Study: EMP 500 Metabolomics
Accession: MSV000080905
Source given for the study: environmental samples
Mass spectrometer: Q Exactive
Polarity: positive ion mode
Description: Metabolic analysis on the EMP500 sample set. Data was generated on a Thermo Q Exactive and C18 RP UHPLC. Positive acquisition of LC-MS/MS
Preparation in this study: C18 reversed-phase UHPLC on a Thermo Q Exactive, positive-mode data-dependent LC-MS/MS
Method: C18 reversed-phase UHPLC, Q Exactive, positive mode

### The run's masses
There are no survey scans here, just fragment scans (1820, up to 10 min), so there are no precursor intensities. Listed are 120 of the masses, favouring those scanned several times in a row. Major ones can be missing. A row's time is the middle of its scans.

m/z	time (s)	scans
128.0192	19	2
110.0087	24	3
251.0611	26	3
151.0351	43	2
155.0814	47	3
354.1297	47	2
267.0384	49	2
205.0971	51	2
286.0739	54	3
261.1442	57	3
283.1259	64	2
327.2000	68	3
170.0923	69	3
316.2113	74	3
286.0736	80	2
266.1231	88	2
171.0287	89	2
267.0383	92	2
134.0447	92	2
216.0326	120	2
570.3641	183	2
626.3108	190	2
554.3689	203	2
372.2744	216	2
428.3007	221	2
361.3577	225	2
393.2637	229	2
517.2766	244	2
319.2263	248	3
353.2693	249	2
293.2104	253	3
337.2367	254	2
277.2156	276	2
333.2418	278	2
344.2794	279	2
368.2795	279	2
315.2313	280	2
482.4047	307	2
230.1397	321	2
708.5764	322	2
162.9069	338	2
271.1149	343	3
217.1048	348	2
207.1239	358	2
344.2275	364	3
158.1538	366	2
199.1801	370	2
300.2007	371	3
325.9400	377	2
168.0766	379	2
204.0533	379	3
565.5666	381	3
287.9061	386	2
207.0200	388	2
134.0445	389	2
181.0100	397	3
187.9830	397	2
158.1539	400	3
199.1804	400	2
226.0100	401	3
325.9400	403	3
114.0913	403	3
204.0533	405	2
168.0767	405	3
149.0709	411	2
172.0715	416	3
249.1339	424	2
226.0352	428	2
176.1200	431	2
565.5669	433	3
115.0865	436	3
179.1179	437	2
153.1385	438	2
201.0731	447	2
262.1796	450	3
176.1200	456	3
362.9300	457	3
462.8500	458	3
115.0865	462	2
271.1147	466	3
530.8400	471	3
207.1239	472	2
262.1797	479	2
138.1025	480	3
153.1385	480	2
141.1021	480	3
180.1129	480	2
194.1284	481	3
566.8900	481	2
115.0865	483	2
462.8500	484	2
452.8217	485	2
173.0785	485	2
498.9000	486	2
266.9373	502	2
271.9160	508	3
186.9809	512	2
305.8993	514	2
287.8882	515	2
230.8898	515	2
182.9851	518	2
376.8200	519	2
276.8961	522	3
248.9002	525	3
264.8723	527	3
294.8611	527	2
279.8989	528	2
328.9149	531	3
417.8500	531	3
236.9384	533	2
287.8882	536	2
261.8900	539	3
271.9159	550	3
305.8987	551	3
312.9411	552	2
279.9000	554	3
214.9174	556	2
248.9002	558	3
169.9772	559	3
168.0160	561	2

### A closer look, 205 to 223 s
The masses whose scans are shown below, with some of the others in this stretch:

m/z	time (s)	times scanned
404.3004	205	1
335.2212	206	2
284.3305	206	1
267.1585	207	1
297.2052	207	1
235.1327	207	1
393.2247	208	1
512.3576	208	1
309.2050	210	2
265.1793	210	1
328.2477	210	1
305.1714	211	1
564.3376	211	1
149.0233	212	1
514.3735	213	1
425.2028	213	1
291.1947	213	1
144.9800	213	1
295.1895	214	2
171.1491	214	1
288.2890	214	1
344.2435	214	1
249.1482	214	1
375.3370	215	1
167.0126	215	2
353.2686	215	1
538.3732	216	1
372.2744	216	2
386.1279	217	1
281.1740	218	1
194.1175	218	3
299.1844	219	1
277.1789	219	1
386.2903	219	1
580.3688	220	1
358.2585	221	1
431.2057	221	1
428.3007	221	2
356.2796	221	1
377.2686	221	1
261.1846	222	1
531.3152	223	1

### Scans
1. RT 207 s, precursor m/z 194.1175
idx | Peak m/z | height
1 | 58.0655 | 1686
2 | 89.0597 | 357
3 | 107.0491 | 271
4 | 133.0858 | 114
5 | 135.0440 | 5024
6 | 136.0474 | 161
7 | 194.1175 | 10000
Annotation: Likely formula C11H16NO2 ([M]+, ion C11H16NO2+). Confidence 0.88.
Peak assignments: 194.1175: C11H16NO2+ (precursor); 135.0440: C8H7O2+ loss of C3H9N; 107.0491: C7H7O+ loss of C4H9NO; 58.0655: C3H8N+ loss of C8H8O2
Ranked candidates for C11H16NO2 [M]+: 57% (4-carboxyphenyl)methyl-trimethylazanium, C[N+](C)(C)Cc1ccc(C(=O)O)cc1; 6% (3-carboxyphenyl)methyl-trimethylazanium, C[N+](C)(C)Cc1cccc(C(=O)O)c1; 37% something else

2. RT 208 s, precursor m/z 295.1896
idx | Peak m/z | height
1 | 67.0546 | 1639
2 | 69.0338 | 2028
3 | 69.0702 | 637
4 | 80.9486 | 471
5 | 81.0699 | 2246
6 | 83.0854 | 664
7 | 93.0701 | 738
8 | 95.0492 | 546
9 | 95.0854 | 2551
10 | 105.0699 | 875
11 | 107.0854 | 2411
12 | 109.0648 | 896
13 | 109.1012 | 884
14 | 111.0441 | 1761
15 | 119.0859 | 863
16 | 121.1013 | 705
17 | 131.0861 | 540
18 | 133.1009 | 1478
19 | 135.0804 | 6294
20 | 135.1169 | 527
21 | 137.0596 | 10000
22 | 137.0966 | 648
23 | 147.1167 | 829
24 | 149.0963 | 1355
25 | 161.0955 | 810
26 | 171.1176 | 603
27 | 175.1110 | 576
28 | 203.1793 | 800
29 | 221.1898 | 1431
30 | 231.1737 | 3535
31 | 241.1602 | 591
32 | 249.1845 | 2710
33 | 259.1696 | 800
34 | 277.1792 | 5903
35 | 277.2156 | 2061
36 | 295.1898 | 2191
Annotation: Composition C17H27O4+; not identified further. Confidence 0.99.
Peak assignments: 295.1898: C17H27O4+ (precursor); 277.1792: C17H25O3+ loss of H2O; 259.1696: C17H23O2+ loss of 2 H2O; 249.1845: C16H25O2+ loss of CH2O2; 231.1737: C16H23O+ loss of CH2O2 + H2O; 221.1898: C15H25O+ loss of C2H2O3; 203.1793: C15H23+ loss of C2H4O4; 175.1110: C12H15O+ loss of C5H12O3; 161.0955: C11H13O+ loss of C6H14O3; 149.0963: C10H13O+ loss of C7H14O3; 147.1167: C11H15+ loss of C6H12O4; 137.0966: C9H13O+ loss of C8H14O3; 137.0596: C8H9O2+ loss of C9H18O2; 135.1169: C10H15+ loss of C7H12O4; 135.0804: C9H11O+ loss of C8H16O3; 133.1009: C10H13+ loss of C7H14O4; 131.0861: C10H11+ loss of C7H16O4; 121.1013: C9H13+ loss of C8H14O4; 119.0859: C9H11+ loss of C8H16O4; 111.0441: C6H7O2+ loss of C11H20O2; 109.1012: C8H13+ loss of C9H14O4; 109.0648: C7H9O+ loss of C10H18O3; 107.0854: C8H11+ loss of C9H16O4; 105.0699: C8H9+ loss of C9H18O4; 95.0854: C7H11+; 95.0492: C6H7O+; 93.0701: C7H9+; 83.0854: C6H11+; 81.0699: C6H9+; 69.0702: C5H9+; 69.0338: C4H5O+; 67.0546: C5H7+

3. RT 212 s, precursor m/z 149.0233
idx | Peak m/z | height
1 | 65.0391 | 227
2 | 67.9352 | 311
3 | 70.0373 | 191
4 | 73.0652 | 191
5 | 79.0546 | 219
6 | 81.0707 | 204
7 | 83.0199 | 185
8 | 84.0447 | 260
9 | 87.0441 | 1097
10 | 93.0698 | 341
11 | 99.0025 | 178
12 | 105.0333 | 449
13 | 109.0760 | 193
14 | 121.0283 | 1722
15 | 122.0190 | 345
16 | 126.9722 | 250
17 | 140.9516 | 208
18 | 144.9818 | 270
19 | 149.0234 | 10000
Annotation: Composition C8H5O3+; not identified further.

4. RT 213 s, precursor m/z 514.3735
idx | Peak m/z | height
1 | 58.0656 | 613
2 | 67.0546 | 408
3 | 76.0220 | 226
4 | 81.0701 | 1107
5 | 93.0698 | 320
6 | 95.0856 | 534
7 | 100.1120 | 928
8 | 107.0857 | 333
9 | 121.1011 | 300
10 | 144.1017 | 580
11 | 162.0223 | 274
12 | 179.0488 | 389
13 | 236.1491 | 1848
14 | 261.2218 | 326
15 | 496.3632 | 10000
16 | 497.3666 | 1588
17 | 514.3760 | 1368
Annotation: Likely formula C28H51NO7 ([M+H]+, ion C28H52NO7+). Confidence 0.84.
Peak assignments: 514.3760: C28H52NO7+ (precursor); 496.3632: C28H50NO6+ loss of H2O; 236.1491: C10H22NO5+; 144.1017: C7H14NO2+; 100.1120: C6H14N+; 95.0856: C7H11+; 81.0701: C6H9+; 67.0546: C5H7+; 58.0656: C3H8N+

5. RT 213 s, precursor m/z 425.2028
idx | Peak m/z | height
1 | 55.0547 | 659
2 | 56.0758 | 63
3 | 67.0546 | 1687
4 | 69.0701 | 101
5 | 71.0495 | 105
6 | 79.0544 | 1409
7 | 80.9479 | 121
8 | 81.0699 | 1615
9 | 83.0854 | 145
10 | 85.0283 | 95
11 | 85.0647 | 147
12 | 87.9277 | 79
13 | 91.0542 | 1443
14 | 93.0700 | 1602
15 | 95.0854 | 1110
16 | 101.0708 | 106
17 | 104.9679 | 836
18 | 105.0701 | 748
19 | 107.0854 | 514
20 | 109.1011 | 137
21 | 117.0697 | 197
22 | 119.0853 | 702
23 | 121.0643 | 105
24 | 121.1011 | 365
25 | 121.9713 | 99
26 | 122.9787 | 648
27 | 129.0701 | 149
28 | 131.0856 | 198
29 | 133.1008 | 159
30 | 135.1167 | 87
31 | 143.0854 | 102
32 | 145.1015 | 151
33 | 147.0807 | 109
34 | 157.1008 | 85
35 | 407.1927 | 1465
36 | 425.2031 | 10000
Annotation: Neutral losses: H2O to 407.1927. Formula candidates: C18H33O11+, score 0.68; C19H29N4O7+, score 0.30. Top candidate: [M+H]+ of C18H32O11. Assuming C18H33O11+: assigned product ions: 407.1927 C18H31O10+, 157.1008 C12H13+, 147.0807 C10H11O+, 145.1015 C11H13+, 143.0854 C11H11+, 135.1167 C10H15+, 133.1008 C10H13+, 131.0856 C10H11+, 129.0701 C10H9+, 121.1011 C9H13+, 121.0643 C8H9O+, 119.0853 C9H11+, 117.0697 C9H9+, 109.1011 C8H13+, 107.0854 C8H11+, 105.0701 C8H9+, 95.0854 C7H11+, 93.0700 C7H9+, 91.0542 C7H7+, 85.0647 C5H9O+, 85.0283 C4H5O2+, 83.0854 C6H11+, 81.0699 C6H9+, 79.0544 C6H7+, 71.0495 C4H7O+, 69.0701 C5H9+, 67.0546 C5H7+, 55.0547 C4H7+.

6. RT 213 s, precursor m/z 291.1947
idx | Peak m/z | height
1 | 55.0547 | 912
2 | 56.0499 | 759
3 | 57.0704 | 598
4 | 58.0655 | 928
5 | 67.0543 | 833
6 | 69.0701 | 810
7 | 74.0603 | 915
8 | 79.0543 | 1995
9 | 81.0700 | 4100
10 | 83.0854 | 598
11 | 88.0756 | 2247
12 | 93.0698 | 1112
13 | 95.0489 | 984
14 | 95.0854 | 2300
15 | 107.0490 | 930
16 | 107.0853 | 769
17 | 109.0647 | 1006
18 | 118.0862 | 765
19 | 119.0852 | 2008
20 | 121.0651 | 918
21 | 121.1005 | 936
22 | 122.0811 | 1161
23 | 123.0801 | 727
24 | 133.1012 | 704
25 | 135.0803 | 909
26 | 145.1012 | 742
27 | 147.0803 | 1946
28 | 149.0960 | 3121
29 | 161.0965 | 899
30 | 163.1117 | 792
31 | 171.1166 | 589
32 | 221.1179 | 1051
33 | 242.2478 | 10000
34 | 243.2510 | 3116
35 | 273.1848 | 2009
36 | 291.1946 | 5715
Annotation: Ion formula probably C18H27O3+. Confidence 0.79.
Peak assignments: 291.1946: C18H27O3+ (precursor); 273.1848: C18H25O2+ loss of H2O; 221.1179: C13H17O3+ loss of C5H10; 171.1166: C13H15+ loss of C5H12O3; 163.1117: C11H15O+ loss of C7H12O2; 161.0965: C11H13O+ loss of C7H14O2; 149.0960: C10H13O+ loss of C8H14O2; 147.0803: C10H11O+ loss of C8H16O2; 145.1012: C11H13+ loss of C7H14O3; 135.0803: C9H11O+ loss of C9H16O2; 133.1012: C10H13+ loss of C8H14O3; 123.0801: C8H11O+ loss of C10H16O2; 121.1005: C9H13+ loss of C9H14O3; 121.0651: C8H9O+ loss of C10H18O2; 119.0852: C9H11+ loss of C9H16O3; 109.0647: C7H9O+ loss of C11H18O2; 107.0853: C8H11+ loss of C10H16O3; 107.0490: C7H7O+ loss of C11H20O2; 95.0854: C7H11+ loss of C11H16O3; 95.0489: C6H7O+ loss of C12H20O2; 93.0698: C7H9+ loss of C11H18O3; 83.0854: C6H11+; 81.0700: C6H9+; 79.0543: C6H7+; 69.0701: C5H9+; 67.0543: C5H7+; 57.0704: C4H9+; 55.0547: C4H7+

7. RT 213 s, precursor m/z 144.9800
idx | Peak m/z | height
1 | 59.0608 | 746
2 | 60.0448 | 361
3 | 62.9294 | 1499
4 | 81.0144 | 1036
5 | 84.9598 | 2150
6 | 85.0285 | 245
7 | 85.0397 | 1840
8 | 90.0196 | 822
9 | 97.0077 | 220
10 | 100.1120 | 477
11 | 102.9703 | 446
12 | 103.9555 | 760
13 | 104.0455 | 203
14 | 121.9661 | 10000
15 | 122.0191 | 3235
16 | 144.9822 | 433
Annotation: Neutral losses: C2H4O2 to 84.9598.

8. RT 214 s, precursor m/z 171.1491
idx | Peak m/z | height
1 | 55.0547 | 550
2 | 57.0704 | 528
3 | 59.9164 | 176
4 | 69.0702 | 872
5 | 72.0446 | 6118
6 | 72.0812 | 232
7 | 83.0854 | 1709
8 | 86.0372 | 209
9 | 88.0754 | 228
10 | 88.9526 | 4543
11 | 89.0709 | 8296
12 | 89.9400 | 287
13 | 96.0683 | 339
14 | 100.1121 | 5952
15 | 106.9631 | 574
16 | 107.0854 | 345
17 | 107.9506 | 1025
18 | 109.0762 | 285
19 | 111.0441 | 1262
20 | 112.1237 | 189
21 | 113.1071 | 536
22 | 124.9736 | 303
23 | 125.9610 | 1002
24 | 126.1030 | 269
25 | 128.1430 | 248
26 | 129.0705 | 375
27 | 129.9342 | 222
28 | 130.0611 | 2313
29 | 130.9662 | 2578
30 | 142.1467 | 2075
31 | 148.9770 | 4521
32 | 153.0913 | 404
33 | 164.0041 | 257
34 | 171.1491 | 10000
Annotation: Likely formula C9H18N2O ([M+H]+, ion C9H19N2O+). Confidence 0.90.
Peak assignments: 171.1491: C9H19N2O+ (precursor); 113.1071: C6H13N2+ loss of C3H6O; 107.0854: C8H11+; 100.1121: C6H14N+ loss of C3H5NO; 89.0709: C3H9N2O+ loss of C6H10; 83.0854: C6H11+ loss of C3H8N2O; 72.0446: C3H6NO+ loss of C6H13N; 69.0702: C5H9+ loss of C4H10N2O; 57.0704: C4H9+ loss of C5H10N2O; 55.0547: C4H7+ loss of C5H12N2O
Ranked candidates for C9H18N2O [M+H]+: 32% 3-Cyclohexyl-1,1-dimethylurea, CN(C)C(=O)NC1CCCCC1; 4% 1-Cyclohexyl-3-ethylurea, CCNC(=O)NC1CCCCC1; 64% something else

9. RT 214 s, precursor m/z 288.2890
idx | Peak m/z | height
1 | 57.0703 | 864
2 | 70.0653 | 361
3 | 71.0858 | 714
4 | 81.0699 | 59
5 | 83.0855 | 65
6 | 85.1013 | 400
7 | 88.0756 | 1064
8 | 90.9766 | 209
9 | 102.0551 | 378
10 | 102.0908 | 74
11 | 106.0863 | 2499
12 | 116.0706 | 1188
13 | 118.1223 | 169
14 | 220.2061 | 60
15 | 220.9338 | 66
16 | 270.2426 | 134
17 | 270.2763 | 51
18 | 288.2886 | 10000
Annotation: Composition C17H38NO2+; not identified further. Confidence 0.99.
Peak assignments: 288.2886: C17H38NO2+ (precursor); 85.1013: C6H13+; 71.0858: C5H11+; 57.0703: C4H9+

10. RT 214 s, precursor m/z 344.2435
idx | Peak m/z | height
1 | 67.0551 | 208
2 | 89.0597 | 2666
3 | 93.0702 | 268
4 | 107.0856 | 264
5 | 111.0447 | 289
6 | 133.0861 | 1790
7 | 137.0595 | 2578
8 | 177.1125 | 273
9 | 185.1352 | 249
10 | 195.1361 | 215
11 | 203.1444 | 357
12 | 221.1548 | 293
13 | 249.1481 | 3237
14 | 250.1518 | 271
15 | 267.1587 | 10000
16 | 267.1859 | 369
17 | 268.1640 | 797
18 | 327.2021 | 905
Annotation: Likely formula C18H30O5 ([M+NH4]+, ion C18H34NO5+). A better scan would help confirm this. Confidence 0.91.
Peak assignments: 267.1587: C15H23O4+; 249.1481: C15H21O3+; 137.0595: C8H9O2+

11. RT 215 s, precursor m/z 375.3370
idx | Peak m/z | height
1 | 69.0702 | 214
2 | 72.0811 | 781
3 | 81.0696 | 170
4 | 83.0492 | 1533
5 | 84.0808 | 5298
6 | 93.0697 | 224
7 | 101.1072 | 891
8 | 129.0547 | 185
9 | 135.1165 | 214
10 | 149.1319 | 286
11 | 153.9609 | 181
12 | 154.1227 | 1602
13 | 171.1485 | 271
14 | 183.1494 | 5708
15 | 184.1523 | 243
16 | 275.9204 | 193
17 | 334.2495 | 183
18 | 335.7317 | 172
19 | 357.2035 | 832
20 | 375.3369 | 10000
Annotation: Ion C24H43N2O+; neutral C24H42N2O, RDBE 5; structure open.
Peak assignments: 375.3369: C24H43N2O+ (precursor); 183.1494: C10H19N2O+ loss of C14H24; 171.1485: C9H19N2O+; 154.1227: C9H16NO+; 149.1319: C11H17+; 101.1072: C5H13N2+; 84.0808: C5H10N+; 83.0492: C5H7O+; 72.0811: C4H10N+

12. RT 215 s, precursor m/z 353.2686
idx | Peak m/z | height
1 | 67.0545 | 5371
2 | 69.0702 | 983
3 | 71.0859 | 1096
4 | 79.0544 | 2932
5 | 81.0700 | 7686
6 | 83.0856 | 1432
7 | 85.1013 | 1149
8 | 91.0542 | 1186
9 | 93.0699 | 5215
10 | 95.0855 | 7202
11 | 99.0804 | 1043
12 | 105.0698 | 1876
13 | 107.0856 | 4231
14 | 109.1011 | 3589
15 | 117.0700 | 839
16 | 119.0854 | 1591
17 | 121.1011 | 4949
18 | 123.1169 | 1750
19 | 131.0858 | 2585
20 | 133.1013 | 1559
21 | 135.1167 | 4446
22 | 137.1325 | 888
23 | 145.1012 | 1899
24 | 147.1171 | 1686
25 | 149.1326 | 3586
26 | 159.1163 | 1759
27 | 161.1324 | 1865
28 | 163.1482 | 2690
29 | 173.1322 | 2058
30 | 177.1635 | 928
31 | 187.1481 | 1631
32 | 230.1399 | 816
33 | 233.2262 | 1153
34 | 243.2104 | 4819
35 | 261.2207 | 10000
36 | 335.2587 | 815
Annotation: Tentatively the lipid MG 18:3 (C21H36O4, [M+H]+). Confidence 0.57.
Peak assignments: 335.2587: C21H35O3+ loss of H2O; 261.2207: C18H29O+ loss of C3H8O3; 243.2104: C18H27+; 233.2262: C17H29+ loss of C4H8O4; 187.1481: C14H19+; 177.1635: C13H21+ loss of C8H16O4; 173.1322: C13H17+; 163.1482: C12H19+ loss of C9H18O4; 161.1324: C12H17+ loss of C9H20O4; 159.1163: C12H15+; 149.1326: C11H17+; 147.1171: C11H15+; 145.1012: C11H13+; 137.1325: C10H17+; 135.1167: C10H15+; 133.1013: C10H13+; 131.0858: C10H11+; 123.1169: C9H15+; 121.1011: C9H13+; 119.0854: C9H11+; 117.0700: C9H9+; 109.1011: C8H13+; 107.0856: C8H11+; 105.0698: C8H9+; 99.0804: C6H11O+; 95.0855: C7H11+; 93.0699: C7H9+; 91.0542: C7H7+; 85.1013: C6H13+; 83.0856: C6H11+; 81.0700: C6H9+; 79.0544: C6H7+; 71.0859: C5H11+; 69.0702: C5H9+; 67.0545: C5H7+

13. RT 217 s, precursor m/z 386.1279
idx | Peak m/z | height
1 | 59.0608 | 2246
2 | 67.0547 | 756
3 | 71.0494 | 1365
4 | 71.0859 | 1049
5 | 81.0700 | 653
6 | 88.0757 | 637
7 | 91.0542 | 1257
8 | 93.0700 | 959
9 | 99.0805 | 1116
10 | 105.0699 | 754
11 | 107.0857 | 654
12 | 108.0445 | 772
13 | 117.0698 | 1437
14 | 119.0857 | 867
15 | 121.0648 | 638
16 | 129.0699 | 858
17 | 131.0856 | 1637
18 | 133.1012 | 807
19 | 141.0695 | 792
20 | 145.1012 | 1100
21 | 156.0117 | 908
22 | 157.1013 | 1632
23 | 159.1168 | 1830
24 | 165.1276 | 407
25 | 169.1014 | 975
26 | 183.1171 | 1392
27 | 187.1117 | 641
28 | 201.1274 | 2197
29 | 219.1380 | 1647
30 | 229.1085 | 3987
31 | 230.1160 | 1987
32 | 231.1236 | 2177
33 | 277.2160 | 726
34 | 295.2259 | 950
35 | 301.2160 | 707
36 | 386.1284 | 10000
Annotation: Ion formula probably C18H20N5O3S+. A better scan would help confirm this. Confidence 0.81.
Peak assignments: 386.1284: C18H20N5O3S+ (precursor); 231.1236: C12H15N4O+ loss of C6H5NO2S; 230.1160: C12H14N4O+•; 229.1085: C12H13N4O+ loss of C6H7NO2S; 201.1274: C14H17O+ loss of C4H3N5O2S; 187.1117: C13H15O+ loss of C5H5N5O2S; 183.1171: C14H15+; 169.1014: C13H13+; 159.1168: C12H15+; 157.1013: C12H13+; 156.0117: C6H6NO2S+; 145.1012: C11H13+; 141.0695: C11H9+; 133.1012: C10H13+; 131.0856: C10H11+; 129.0699: C10H9+; 121.0648: C8H9O+; 119.0857: C9H11+; 117.0698: C9H9+; 108.0445: C6H6NO+; 107.0857: C8H11+; 105.0699: C8H9+; 99.0805: C6H11O+; 93.0700: C7H9+; 91.0542: C7H7+; 88.0757: C4H10NO+; 81.0700: C6H9+; 71.0859: C5H11+; 71.0494: C4H7O+; 67.0547: C5H7+; 59.0608: C2H7N2+

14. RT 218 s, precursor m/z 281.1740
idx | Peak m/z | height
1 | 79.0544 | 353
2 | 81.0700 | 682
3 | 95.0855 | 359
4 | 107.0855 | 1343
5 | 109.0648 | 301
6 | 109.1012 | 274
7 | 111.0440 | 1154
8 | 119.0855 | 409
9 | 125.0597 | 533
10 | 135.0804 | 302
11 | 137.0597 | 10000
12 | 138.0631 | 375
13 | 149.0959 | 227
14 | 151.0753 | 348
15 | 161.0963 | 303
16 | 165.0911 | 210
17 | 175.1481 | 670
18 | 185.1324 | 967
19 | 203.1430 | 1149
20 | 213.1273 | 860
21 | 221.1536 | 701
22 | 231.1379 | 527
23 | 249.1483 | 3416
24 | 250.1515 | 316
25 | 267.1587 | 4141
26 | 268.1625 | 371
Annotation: Likely formula C16H24O4 ([M+H]+, ion C16H25O4+). Confidence 0.86.
Peak assignments: 267.1587: C15H23O4+ loss of CH2; 249.1483: C15H21O3+ loss of CH4O; 231.1379: C15H19O2+; 221.1536: C14H21O2+ loss of C2H4O2; 213.1273: C15H17O+; 203.1430: C14H19O+ loss of C2H6O3; 185.1324: C14H17+; 175.1481: C13H19+ loss of C3H6O4; 137.0597: C8H9O2+ loss of C8H16O2; 125.0597: C7H9O2+ loss of C9H16O2; 119.0855: C9H11+ loss of C7H14O4; 111.0440: C6H7O2+ loss of C10H18O2; 107.0855: C8H11+ loss of C8H14O4; 81.0700: C6H9+

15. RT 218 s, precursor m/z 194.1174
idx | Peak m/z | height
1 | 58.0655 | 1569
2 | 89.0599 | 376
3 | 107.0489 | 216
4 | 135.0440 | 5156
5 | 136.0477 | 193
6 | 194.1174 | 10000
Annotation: Likely formula C11H16NO2 ([M]+, ion C11H16NO2+). Confidence 0.88.
Peak assignments: 194.1174: C11H16NO2+ (precursor); 135.0440: C8H7O2+ loss of C3H9N; 107.0489: C7H7O+ loss of C4H9NO; 58.0655: C3H8N+ loss of C8H8O2
Ranked candidates for C11H16NO2 [M]+: 57% (4-carboxyphenyl)methyl-trimethylazanium, C[N+](C)(C)Cc1ccc(C(=O)O)cc1; 6% (3-carboxyphenyl)methyl-trimethylazanium, C[N+](C)(C)Cc1cccc(C(=O)O)c1; 37% something else

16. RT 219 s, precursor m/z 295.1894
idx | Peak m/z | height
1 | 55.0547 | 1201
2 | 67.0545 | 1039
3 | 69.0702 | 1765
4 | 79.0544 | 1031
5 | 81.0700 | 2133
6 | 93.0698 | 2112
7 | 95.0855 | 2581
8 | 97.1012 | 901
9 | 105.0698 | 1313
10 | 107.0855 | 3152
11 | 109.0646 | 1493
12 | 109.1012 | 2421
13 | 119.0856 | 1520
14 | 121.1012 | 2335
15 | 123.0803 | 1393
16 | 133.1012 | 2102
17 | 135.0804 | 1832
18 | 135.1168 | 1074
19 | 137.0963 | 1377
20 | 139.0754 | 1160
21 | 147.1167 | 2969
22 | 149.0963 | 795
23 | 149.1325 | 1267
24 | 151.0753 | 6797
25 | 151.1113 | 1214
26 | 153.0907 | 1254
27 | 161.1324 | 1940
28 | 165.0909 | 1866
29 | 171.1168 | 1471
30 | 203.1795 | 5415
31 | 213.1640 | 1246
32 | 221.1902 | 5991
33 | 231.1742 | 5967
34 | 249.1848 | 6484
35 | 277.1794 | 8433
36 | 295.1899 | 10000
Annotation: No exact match. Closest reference: FA 18:2;O3 ([M+H-2H2O]+ 293.2111), shifted by +1.9793 (+O -CH2). Ion formula C17H27O4+. The formula is firmer than the structure.
Peak assignments: 295.1899: C17H27O4+ (precursor); 277.1794: C17H25O3+ loss of H2O; 249.1848: C16H25O2+ loss of CH2O2; 231.1742: C16H23O+ loss of CH2O2 + H2O; 165.0909: C10H13O2+ loss of C7H14O2; 161.1324: C12H17+ loss of C5H10O4; 153.0907: C9H13O2+ loss of C8H14O2; 151.1113: C10H15O+ loss of C7H12O3; 151.0753: C9H11O2+ loss of C8H16O2; 149.1325: C11H17+ loss of C6H10O4; 149.0963: C10H13O+ loss of C7H14O3; 147.1167: C11H15+ loss of C6H12O4; 139.0754: C8H11O2+ loss of C9H16O2; 137.0963: C9H13O+ loss of C8H14O3; 135.1168: C10H15+ loss of C7H12O4; 135.0804: C9H11O+ loss of C8H16O3; 133.1012: C10H13+ loss of C7H14O4; 123.0803: C8H11O+ loss of C9H16O3; 121.1012: C9H13+ loss of C8H14O4; 119.0856: C9H11+ loss of C8H16O4; 109.1012: C8H13+ loss of C9H14O4; 109.0646: C7H9O+ loss of C10H18O3; 107.0855: C8H11+ loss of C9H16O4; 105.0698: C8H9+ loss of C9H18O4; 97.1012: C7H13+ loss of C10H14O4; 95.0855: C7H11+; 93.0698: C7H9+; 81.0700: C6H9+; 79.0544: C6H7+; 69.0702: C5H9+; 67.0545: C5H7+; 55.0547: C4H7+

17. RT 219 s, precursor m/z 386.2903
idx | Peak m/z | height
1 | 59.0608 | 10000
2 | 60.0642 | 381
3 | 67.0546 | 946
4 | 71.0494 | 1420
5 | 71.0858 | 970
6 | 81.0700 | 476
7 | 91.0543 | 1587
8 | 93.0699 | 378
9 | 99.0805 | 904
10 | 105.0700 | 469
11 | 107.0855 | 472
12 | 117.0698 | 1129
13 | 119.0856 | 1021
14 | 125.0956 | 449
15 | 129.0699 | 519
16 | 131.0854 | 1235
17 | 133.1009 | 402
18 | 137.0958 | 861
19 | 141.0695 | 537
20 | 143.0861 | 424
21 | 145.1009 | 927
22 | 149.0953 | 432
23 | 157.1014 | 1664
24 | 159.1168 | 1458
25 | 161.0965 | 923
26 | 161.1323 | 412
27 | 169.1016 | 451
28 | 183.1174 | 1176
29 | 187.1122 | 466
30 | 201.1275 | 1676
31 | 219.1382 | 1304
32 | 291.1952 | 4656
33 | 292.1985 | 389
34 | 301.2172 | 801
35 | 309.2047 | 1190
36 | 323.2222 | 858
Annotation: Composition C21H40NO5+; not identified further. This ion alone may not settle the call. Confidence 0.94.
Peak assignments: 323.2222: C19H31O4+; 309.2047: C18H29O4+; 301.2172: C20H29O2+; 291.1952: C18H27O3+; 201.1275: C14H17O+; 187.1122: C13H15O+; 183.1174: C14H15+; 169.1016: C13H13+; 161.1323: C12H17+; 161.0965: C11H13O+; 159.1168: C12H15+; 157.1014: C12H13+; 149.0953: C10H13O+; 145.1009: C11H13+; 143.0861: C11H11+; 141.0695: C11H9+; 137.0958: C9H13O+; 133.1009: C10H13+; 131.0854: C10H11+; 129.0699: C10H9+; 125.0956: C8H13O+; 119.0856: C9H11+; 117.0698: C9H9+; 107.0855: C8H11+; 105.0700: C8H9+; 99.0805: C6H11O+; 91.0543: C7H7+; 81.0700: C6H9+; 71.0858: C5H11+; 71.0494: C4H7O+; 67.0546: C5H7+

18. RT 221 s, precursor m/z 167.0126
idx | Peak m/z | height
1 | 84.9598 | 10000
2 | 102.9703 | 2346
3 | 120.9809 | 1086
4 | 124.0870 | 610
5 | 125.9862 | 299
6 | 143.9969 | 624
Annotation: Likely inorganic or metal-containing ion. Confidence 0.80.

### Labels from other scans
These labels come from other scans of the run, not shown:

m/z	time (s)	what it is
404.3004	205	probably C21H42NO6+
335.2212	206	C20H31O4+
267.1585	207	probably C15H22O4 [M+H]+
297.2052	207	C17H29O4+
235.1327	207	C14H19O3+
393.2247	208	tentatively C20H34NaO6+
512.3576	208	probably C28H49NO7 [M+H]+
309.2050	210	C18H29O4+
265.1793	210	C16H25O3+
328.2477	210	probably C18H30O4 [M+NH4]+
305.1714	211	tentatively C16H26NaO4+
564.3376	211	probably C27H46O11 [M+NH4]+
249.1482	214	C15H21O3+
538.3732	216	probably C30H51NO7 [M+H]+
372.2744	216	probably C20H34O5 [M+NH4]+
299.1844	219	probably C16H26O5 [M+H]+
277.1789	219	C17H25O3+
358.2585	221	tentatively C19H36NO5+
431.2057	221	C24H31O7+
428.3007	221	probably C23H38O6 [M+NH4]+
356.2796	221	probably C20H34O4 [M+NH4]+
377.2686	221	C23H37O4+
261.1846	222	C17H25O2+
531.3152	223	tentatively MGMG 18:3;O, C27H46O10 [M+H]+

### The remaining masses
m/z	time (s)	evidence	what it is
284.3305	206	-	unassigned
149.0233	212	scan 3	probably C8H5O3+
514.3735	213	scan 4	probably C28H51NO7 [M+H]+
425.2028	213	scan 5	unassigned
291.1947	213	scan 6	tentatively C18H27O3+
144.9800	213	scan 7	unassigned
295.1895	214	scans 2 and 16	C17H27O4+
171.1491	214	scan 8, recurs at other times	probably C9H18N2O [M+H]+ (perhaps background, or a peak's tail)
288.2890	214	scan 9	C17H38NO2+
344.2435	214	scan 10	probably C18H30O5 [M+NH4]+
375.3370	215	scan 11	C24H43N2O+
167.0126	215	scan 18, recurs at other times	probably an inorganic or metal-containing ion (perhaps background, or a peak's tail)
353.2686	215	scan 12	tentatively MG 18:3, C21H36O4 [M+H]+
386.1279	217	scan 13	tentatively C18H20N5O3S+
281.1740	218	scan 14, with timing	probably [M+H-H2O]+ of the molecule that gives 299.1844 (C16H26O5)
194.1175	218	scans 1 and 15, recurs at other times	probably C11H16NO2 [M]+ (perhaps background, or a peak's tail)
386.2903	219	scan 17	probably C21H40NO5+
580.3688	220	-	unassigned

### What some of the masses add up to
- At 219 s, 2 masses probably come from one molecule, C16H26O5: 299.1844 [M+H]+ and 281.1740 [M+H-H2O]+.